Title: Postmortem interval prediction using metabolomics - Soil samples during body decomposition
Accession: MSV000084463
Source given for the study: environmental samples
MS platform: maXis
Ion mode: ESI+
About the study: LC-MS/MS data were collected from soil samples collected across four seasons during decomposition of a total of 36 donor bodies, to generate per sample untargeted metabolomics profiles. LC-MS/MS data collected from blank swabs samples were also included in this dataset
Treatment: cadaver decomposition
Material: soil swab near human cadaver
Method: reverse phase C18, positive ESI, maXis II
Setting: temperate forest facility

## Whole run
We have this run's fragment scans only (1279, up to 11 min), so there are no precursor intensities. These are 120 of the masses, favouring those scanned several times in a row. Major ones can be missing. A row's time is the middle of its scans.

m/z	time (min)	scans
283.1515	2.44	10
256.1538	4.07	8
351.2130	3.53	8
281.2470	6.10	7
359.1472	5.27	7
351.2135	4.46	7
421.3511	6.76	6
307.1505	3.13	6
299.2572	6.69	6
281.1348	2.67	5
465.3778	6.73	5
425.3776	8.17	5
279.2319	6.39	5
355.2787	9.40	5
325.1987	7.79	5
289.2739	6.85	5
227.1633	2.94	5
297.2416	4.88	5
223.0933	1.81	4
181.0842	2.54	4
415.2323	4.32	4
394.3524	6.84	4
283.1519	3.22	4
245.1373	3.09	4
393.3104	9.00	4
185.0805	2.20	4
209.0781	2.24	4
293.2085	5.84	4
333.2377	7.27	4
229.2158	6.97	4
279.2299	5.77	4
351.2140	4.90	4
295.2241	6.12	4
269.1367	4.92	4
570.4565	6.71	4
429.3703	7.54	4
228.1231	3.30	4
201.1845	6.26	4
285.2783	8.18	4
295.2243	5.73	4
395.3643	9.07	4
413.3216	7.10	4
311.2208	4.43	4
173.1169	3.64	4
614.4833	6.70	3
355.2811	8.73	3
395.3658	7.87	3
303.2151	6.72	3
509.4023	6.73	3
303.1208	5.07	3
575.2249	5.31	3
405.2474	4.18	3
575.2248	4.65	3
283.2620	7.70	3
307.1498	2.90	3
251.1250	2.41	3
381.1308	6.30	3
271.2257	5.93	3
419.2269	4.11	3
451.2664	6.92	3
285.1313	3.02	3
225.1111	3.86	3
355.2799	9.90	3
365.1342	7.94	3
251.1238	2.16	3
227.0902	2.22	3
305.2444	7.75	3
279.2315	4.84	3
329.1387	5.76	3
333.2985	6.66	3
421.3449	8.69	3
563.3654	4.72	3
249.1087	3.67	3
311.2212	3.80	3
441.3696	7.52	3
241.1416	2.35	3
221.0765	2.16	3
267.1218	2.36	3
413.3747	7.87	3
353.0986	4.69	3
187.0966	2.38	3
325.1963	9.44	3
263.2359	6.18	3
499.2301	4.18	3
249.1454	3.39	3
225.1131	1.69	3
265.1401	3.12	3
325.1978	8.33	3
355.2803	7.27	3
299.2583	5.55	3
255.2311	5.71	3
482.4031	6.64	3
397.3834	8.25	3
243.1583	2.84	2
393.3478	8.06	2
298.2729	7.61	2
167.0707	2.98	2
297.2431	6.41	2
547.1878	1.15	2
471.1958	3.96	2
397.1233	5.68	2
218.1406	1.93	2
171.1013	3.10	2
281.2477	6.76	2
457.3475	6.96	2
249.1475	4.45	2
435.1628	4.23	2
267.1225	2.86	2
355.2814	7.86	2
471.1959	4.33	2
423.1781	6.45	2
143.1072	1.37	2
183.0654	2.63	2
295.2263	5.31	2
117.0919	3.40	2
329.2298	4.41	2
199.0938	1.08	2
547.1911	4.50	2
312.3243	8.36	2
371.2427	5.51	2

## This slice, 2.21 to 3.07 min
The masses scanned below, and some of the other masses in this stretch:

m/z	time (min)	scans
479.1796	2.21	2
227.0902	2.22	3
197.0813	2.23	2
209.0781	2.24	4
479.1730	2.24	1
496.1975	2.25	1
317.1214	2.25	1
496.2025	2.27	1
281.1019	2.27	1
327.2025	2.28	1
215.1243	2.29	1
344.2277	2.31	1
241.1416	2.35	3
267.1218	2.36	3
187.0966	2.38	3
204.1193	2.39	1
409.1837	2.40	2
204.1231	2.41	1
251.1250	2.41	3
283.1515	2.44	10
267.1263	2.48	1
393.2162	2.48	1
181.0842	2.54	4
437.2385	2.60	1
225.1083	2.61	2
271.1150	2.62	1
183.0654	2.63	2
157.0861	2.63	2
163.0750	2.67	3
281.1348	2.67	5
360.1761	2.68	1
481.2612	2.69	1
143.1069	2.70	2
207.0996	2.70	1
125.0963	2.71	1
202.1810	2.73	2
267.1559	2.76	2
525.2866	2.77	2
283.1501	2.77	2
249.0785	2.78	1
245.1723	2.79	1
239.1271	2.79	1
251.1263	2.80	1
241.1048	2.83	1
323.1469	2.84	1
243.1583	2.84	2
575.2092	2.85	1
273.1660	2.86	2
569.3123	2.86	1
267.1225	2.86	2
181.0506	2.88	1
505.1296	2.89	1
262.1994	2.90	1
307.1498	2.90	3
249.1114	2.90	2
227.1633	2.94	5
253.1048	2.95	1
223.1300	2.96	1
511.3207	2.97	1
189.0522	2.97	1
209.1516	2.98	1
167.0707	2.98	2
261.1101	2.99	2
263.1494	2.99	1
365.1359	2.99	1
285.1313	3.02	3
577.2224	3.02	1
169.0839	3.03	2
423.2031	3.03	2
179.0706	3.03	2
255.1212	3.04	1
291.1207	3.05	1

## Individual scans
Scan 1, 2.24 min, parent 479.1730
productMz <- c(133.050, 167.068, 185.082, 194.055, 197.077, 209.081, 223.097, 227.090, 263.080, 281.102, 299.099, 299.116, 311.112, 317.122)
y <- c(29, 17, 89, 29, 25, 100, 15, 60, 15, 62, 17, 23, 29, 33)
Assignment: [M+H]+ of C20H30O13; probably Kelampayoside A, COc1cc(OC2OC(COC3OCC(O)(CO)C3O)C(O)C(O)C2O)cc(OC)c1OC or a near isomer. Likely class: Organooxygen compounds.
Peaks: 133.050: C5H9O4+; 185.082: C9H13O4+; 209.081: C11H13O4+; 223.097: C12H15O4+; 227.090: C11H15O5+; 281.102: C14H17O6+ loss of C6H14O7; 299.099: C10H19O10+ loss of C10H12O3; 299.116: C14H19O7+ loss of C6H12O6; 311.112: C15H19O7+ loss of C5H12O6; 317.122: C14H21O8+ loss of C6H10O5
Candidates for C20H30O13 [M+H]+, with the chance of each: Kelampayoside A, COc1cc(OC2OC(COC3OCC(O)(CO)C3O)C(O)C(O)C2O)cc(OC)c1OC 23%; COc1cc(OC2OC(COC3OCC(O)C(O)C3O)C(O)C(O)C2O)cc(OC)c1OC 3%; not listed 74%

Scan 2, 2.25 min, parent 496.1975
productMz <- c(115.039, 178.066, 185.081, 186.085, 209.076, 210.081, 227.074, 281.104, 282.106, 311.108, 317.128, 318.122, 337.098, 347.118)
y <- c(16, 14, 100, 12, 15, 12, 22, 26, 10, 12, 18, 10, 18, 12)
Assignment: Comes out with scan 1, and together they fit one molecule, C20H30O13, as [M+H]+ there and [M+NH4]+ here. That would make the ion C20H34NO13+.
Peaks: 115.039: C5H7O3+; 178.066: C13H8N+; 185.081: C9H13O4+; 318.122: C13H20NO8+ loss of C7H14O5; 337.098: C9H21O13+ loss of C11H13N; 347.118: C11H23O12+ loss of C9H11NO

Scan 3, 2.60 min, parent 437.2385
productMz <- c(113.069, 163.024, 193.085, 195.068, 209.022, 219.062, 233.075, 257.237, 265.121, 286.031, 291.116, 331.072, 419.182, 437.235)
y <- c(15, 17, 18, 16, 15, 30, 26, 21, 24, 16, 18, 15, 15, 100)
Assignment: Best ion formula, uncertain: C18H38NaO10+. This ion alone may not settle the call.

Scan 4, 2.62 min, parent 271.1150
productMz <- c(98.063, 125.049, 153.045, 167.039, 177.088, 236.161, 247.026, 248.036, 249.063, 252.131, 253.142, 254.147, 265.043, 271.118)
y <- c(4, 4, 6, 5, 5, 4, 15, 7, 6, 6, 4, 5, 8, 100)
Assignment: Ion formula C11H20NaO6+; adduct and structure open. This ion alone may not settle the call.

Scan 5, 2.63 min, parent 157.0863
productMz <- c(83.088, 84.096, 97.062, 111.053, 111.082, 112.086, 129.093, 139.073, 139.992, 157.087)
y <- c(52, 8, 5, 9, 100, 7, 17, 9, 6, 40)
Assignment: Ion formula C8H13O3+; adduct and structure open. This scan alone may not settle the call.
Peaks: 111.082: C7H11O+ loss of CH2O2; 139.073: C8H11O2+ loss of H2O; 157.087: precursor
Candidates, with the chance of each: Suberic acid, O=C(O)CCCCCCC(=O)O as [M+H-H2O]+ 12%; 3,3,5-trimethyloxane-2,6-dione, CC1CC(C)(C)C(=O)OC1=O as [M+H]+ 6%; 3,3,5,5-tetramethyloxolane-2,4-dione, CC1(C)OC(=O)C(C)(C)C1=O as [M+H]+ 4%; not listed 78%

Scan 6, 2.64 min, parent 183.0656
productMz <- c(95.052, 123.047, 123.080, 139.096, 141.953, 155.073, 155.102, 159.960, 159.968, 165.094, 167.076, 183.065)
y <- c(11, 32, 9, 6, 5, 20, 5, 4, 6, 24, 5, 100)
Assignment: Best ion formula, uncertain: C9H11O4+. This scan alone may not settle the call.

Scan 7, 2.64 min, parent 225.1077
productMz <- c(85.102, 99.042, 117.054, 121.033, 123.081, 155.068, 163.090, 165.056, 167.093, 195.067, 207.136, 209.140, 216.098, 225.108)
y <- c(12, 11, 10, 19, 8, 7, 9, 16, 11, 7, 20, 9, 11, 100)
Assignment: Fragments with one fitting formula: 117.054 C5H9O3+, 85.102 C6H13+. No confident formula. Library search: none.

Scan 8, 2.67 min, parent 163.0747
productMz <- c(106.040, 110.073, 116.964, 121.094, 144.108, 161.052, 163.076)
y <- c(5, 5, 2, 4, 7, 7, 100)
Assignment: Ion formula C10H11O2+; adduct and structure open. This scan alone may not settle the call.

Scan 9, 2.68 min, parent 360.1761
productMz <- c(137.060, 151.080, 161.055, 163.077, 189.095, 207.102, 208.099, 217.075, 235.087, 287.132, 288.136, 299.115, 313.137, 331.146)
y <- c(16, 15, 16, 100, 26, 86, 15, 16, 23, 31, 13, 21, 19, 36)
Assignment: Ion formula C20H26NO5+; adduct and structure open. Likely class: Benzene and substituted derivatives. This scan alone may not settle the call.
Peaks: 137.060: C8H9O2+; 163.077: C10H11O2+ loss of C10H15NO3; 207.102: C12H15O3+ loss of C8H11NO2

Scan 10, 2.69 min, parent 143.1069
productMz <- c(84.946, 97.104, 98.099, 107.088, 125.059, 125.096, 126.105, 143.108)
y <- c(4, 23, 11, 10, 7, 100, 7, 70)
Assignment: Likely formula C8H14O2 ([M+H]+, ion C8H15O2+). This scan alone may not settle the call.
Peaks: 125.096: C8H13O+ loss of H2O; 143.108: precursor
Candidates for C8H14O2 [M+H]+, with the chance of each: gamma-Octanolactone, CCCCC1CCC(=O)O1 9%; CCCC1CCCC(=O)O1 4%; not listed 87%

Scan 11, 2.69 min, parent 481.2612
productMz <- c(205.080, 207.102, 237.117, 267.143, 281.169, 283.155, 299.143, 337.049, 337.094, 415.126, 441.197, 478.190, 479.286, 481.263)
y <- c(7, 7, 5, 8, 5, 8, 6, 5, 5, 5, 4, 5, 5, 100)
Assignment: Ion formula C20H42NaO11+; adduct and structure open. This ion alone may not settle the call.

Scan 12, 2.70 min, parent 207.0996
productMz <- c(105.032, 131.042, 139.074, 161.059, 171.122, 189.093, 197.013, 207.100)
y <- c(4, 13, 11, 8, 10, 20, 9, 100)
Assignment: Best ion formula, uncertain: C10H16NaO3+. This ion alone may not settle the call.

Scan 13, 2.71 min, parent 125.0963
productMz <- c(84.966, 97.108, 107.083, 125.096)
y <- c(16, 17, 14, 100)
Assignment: Ion formula C8H13O+; adduct and structure open. This scan alone may not settle the call.

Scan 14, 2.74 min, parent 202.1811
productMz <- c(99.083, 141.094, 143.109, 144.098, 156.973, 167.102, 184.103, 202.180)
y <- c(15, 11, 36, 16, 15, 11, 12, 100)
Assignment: Ion formula C11H24NO2+; adduct and structure open. This scan alone may not settle the call.

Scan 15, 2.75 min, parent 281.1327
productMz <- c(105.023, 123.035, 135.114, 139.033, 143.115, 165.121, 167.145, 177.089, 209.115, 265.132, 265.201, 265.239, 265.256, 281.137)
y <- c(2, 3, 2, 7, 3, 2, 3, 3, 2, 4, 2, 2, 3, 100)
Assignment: No confident formula. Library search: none.

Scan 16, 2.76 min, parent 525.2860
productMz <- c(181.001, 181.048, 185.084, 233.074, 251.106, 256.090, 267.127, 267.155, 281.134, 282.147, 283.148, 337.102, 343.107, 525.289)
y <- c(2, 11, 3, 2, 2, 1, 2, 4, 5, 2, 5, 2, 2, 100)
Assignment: Best ion formula, uncertain: C22H46NaO12+. This ion alone may not settle the call.

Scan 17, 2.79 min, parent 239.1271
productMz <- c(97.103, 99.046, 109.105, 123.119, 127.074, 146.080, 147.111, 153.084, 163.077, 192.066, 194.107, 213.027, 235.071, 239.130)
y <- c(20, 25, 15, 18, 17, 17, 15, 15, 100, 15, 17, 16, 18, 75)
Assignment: Ion formula C13H19O4+; adduct and structure open. This scan alone may not settle the call.

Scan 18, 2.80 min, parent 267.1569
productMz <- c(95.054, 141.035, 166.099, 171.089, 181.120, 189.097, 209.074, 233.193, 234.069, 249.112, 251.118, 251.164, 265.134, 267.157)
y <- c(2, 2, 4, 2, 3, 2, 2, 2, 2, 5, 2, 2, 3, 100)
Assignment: Best ion formula, uncertain: C13H24NaO4+. This scan alone may not settle the call.

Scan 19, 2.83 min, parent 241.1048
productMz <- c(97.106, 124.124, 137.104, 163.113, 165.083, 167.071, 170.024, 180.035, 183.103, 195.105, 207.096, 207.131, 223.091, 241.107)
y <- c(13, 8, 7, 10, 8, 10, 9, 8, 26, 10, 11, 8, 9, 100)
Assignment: Ion formula C10H18NaO5+; adduct and structure open. This ion alone may not settle the call.

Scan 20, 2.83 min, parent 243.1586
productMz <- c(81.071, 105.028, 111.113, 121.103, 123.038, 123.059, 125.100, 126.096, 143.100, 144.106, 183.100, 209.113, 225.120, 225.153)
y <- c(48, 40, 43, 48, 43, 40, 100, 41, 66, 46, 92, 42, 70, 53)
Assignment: Fragments with one fitting formula: 121.103 C9H13+, 81.071 C6H9+. No confident formula. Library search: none.

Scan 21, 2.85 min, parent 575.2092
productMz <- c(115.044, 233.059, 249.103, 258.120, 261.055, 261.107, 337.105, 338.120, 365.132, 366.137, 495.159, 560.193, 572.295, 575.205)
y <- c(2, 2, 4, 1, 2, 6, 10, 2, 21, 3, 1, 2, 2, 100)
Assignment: Best ion formula, uncertain: C27H36NaO12+. This scan alone may not settle the call.
Peaks: 261.107: C13H18NaO4+; 337.105: C18H18NaO5+; 365.132: C20H22NaO5+; 575.205: precursor

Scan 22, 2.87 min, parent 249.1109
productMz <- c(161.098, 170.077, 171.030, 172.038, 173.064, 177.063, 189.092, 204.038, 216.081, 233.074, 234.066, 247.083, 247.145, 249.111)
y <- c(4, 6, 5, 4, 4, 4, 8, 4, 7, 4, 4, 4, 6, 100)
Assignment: Best ion formula, uncertain: C14H17O4+.

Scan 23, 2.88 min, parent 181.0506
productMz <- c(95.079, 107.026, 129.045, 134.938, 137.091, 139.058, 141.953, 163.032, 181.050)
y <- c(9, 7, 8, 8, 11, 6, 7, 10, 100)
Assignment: Best ion formula, uncertain: C9H9O4+. This scan alone may not settle the call.

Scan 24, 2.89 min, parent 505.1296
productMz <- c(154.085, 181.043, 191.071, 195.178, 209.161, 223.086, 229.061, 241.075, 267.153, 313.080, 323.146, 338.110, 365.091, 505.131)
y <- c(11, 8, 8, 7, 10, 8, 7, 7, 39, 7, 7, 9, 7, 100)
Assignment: Ion formula C22H26NaO12+; adduct and structure open. This ion alone may not settle the call.

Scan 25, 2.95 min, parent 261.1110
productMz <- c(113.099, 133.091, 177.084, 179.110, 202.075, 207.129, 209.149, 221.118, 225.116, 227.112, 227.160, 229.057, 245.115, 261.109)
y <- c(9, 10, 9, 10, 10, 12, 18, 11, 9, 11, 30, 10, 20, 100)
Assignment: Ion formula C13H18NaO4+; adduct and structure open. This ion alone may not settle the call.

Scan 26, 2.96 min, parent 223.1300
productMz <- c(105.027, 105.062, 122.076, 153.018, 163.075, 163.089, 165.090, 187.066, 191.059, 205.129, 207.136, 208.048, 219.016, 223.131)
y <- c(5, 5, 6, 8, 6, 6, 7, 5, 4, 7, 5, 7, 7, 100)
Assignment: Best ion formula, uncertain: C13H19O3+. This scan alone may not settle the call.

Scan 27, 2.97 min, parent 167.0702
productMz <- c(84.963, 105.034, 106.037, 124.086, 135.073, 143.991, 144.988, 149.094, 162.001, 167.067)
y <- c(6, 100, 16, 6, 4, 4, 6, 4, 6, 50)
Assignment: [M+H]+ of C9H10O3; best candidate, uncertain: 2-Hydroxyethyl benzoate, O=C(OCCO)c1ccccc1. This scan alone may not settle the call.
Peaks: 105.034: C7H5O+ loss of C2H6O2
Candidates for C9H10O3 [M+H]+, with the chance of each: 2-Hydroxyethyl benzoate, O=C(OCCO)c1ccccc1 60%; 2-phenyl-1,3-dioxolan-2-ol, OC1(c2ccccc2)OCCO1 3%; not listed 37%

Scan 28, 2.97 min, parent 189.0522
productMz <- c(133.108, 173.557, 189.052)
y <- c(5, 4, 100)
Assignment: Elutes with scan 27, and together they fit one molecule, C9H10O3, as [M+H]+ there and [M+Na]+ here. So this ion is probably C9H10NaO3+.

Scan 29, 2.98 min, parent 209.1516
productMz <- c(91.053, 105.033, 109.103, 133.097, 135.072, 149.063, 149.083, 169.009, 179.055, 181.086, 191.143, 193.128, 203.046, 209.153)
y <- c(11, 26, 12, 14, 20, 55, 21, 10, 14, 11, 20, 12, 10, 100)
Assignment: Best ion formula, uncertain: C13H21O2+. This scan alone may not settle the call.

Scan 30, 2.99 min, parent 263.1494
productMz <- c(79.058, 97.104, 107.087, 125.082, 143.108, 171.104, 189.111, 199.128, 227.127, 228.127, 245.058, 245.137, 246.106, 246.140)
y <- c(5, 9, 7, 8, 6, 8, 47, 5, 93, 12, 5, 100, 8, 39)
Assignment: Likely formula C12H22O6 ([M+H]+, ion C12H23O6+). This scan alone may not settle the call.
Peaks: 107.087: C8H11+; 143.108: C8H15O2+ loss of C4H8O4; 189.111: C9H17O4+ loss of C3H6O2; 227.127: C12H19O4+ loss of 2 H2O; 245.137: C12H21O5+ loss of H2O

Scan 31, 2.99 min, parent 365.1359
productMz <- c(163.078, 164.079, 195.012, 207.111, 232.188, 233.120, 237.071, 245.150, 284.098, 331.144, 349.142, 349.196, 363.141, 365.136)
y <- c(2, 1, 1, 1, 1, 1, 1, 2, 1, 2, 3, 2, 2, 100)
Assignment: Ion formula C20H22NaO5+; adduct and structure open. This ion alone may not settle the call.

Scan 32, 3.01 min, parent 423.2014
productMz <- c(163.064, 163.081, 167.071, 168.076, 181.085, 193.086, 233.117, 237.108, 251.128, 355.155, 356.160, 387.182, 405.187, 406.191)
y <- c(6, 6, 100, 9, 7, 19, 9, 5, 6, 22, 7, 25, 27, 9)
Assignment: [M+H]+ of C22H30O8; best candidate, uncertain: 5,5'-Dimethoxysecoisolariciresinol, COc1cc(CC(CO)C(CO)Cc2cc(OC)c(O)c(OC)c2)cc(OC)c1O. Likely class: Dibenzylbutane lignans.
Peaks: 167.071: C9H11O3+; 181.085: C10H13O3+; 193.086: C11H13O3+; 233.117: C14H17O3+ loss of C8H14O5; 251.128: C14H19O4+ loss of C8H12O4; 355.155: C21H23O5+; 387.182: C22H27O6+ loss of 2 H2O; 405.187: C22H29O7+ loss of H2O
Candidates for C22H30O8 [M+H]+, with the chance of each: 5,5'-Dimethoxysecoisolariciresinol, COc1cc(CC(CO)C(CO)Cc2cc(OC)c(O)c(OC)c2)cc(OC)c1O 56%; not listed 44%

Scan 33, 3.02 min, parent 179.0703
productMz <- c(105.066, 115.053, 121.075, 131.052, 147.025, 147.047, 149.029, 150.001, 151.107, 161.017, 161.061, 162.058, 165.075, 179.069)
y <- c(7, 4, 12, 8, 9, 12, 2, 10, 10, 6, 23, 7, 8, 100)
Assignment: Likely formula C10H10O3 ([M+H]+, ion C10H11O3+).

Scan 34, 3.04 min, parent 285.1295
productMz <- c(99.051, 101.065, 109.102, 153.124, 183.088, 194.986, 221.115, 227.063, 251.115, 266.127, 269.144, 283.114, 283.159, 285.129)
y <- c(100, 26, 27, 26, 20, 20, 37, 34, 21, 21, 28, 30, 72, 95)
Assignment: Elutes with scan 30, and together they fit one molecule, C12H22O6, as [M+H]+ there and [M+Na]+ here. The ion is then C12H22NaO6+.

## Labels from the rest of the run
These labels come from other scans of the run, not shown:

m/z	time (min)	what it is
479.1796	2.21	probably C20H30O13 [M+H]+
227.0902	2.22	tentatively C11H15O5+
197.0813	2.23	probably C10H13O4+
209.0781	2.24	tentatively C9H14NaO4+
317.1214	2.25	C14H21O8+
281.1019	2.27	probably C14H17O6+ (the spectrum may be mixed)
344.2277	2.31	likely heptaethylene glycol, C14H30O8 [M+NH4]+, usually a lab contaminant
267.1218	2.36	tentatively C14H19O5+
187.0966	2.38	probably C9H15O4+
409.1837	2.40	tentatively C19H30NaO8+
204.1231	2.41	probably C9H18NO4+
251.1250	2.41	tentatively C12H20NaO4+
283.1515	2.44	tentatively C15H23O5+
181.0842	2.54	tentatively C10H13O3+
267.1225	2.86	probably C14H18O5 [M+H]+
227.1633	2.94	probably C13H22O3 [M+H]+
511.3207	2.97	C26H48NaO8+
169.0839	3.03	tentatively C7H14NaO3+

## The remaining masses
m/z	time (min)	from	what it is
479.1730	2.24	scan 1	likely Kelampayoside A or an isomer, C20H30O13 [M+H]+
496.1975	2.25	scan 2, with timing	probably [M+NH4]+ of the molecule that gives 479.1730 (likely Kelampayoside A or an isomer)
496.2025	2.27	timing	probably [M+NH4]+ of the molecule that gives 479.1730 (likely Kelampayoside A or an isomer)
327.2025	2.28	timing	probably [M+H]+ of the molecule that gives 344.2277 (likely heptaethylene glycol), usually a lab contaminant
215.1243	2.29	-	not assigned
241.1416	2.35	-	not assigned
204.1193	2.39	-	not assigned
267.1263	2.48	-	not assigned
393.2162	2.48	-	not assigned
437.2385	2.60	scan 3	tentatively C18H38NaO10+
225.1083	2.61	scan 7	not assigned
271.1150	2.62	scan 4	probably C11H20NaO6+
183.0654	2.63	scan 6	tentatively C9H11O4+
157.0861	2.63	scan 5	probably C8H13O3+
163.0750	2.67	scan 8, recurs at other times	probably C10H11O2+ (perhaps background, or a peak's tail)
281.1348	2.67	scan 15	not assigned
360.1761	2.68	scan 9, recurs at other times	probably C20H26NO5+ (perhaps background, or a peak's tail)
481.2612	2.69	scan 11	probably C20H42NaO11+
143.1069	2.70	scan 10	probably C8H14O2 [M+H]+
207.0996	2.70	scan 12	tentatively C10H16NaO3+
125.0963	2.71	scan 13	probably C8H13O+
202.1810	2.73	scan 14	probably C11H24NO2+
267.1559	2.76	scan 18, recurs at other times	tentatively C13H24NaO4+ (perhaps background, or a peak's tail)
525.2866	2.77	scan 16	tentatively C22H46NaO12+
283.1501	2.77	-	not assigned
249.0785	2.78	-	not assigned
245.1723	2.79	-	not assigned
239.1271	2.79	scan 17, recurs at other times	probably C13H19O4+ (perhaps background, or a peak's tail)
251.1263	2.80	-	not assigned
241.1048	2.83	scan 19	probably C10H18NaO5+
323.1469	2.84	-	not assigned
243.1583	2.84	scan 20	not assigned
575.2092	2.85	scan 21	tentatively C27H36NaO12+
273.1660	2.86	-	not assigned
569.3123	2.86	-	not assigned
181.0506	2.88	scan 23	tentatively C9H9O4+
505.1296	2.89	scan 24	probably C22H26NaO12+
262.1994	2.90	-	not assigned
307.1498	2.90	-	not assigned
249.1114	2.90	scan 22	tentatively C14H17O4+
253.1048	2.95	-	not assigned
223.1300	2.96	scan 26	tentatively C13H19O3+
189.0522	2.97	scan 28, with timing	probably [M+Na]+ of the molecule that gives 167.0707 (tentatively 2-Hydroxyethyl benzoate), usually a lab contaminant
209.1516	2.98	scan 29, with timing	probably [M+H-H2O]+ of the molecule that gives 227.1633 (C13H22O3)
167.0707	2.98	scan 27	tentatively 2-Hydroxyethyl benzoate, C9H10O3 [M+H]+, usually a lab contaminant
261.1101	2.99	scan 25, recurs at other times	probably C13H18NaO4+ (perhaps background, or a peak's tail)
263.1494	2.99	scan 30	probably C12H22O6 [M+H]+
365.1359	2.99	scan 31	probably C20H22NaO5+
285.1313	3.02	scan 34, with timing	probably [M+Na]+ of the molecule that gives 263.1494 (C12H22O6)
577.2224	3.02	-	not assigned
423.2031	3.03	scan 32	tentatively 5,5'-Dimethoxysecoisolariciresinol, C22H30O8 [M+H]+
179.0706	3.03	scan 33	probably C10H10O3 [M+H]+
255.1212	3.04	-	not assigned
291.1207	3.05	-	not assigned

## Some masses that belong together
- At 2.24 min, 3 masses probably come from one molecule, likely Kelampayoside A or an isomer (C20H30O13): 479.1730 [M+H]+, 496.1975 [M+NH4]+ and 496.2025 [M+NH4]+.
- At 2.31 min, 2 masses probably come from one molecule, likely heptaethylene glycol (C14H30O8), usually a lab contaminant: 344.2277 [M+NH4]+ and 327.2025 [M+H]+.
- At 2.94 min, 2 masses probably come from one molecule, C13H22O3: 227.1633 [M+H]+ and 209.1516 [M+H-H2O]+.
- At 2.98 min, 2 masses probably come from one molecule, tentatively 2-Hydroxyethyl benzoate (C9H10O3), usually a lab contaminant: 167.0707 [M+H]+ and 189.0522 [M+Na]+.
- At 2.99 min, 2 masses probably come from one molecule, C12H22O6: 263.1494 [M+H]+ and 285.1313 [M+Na]+.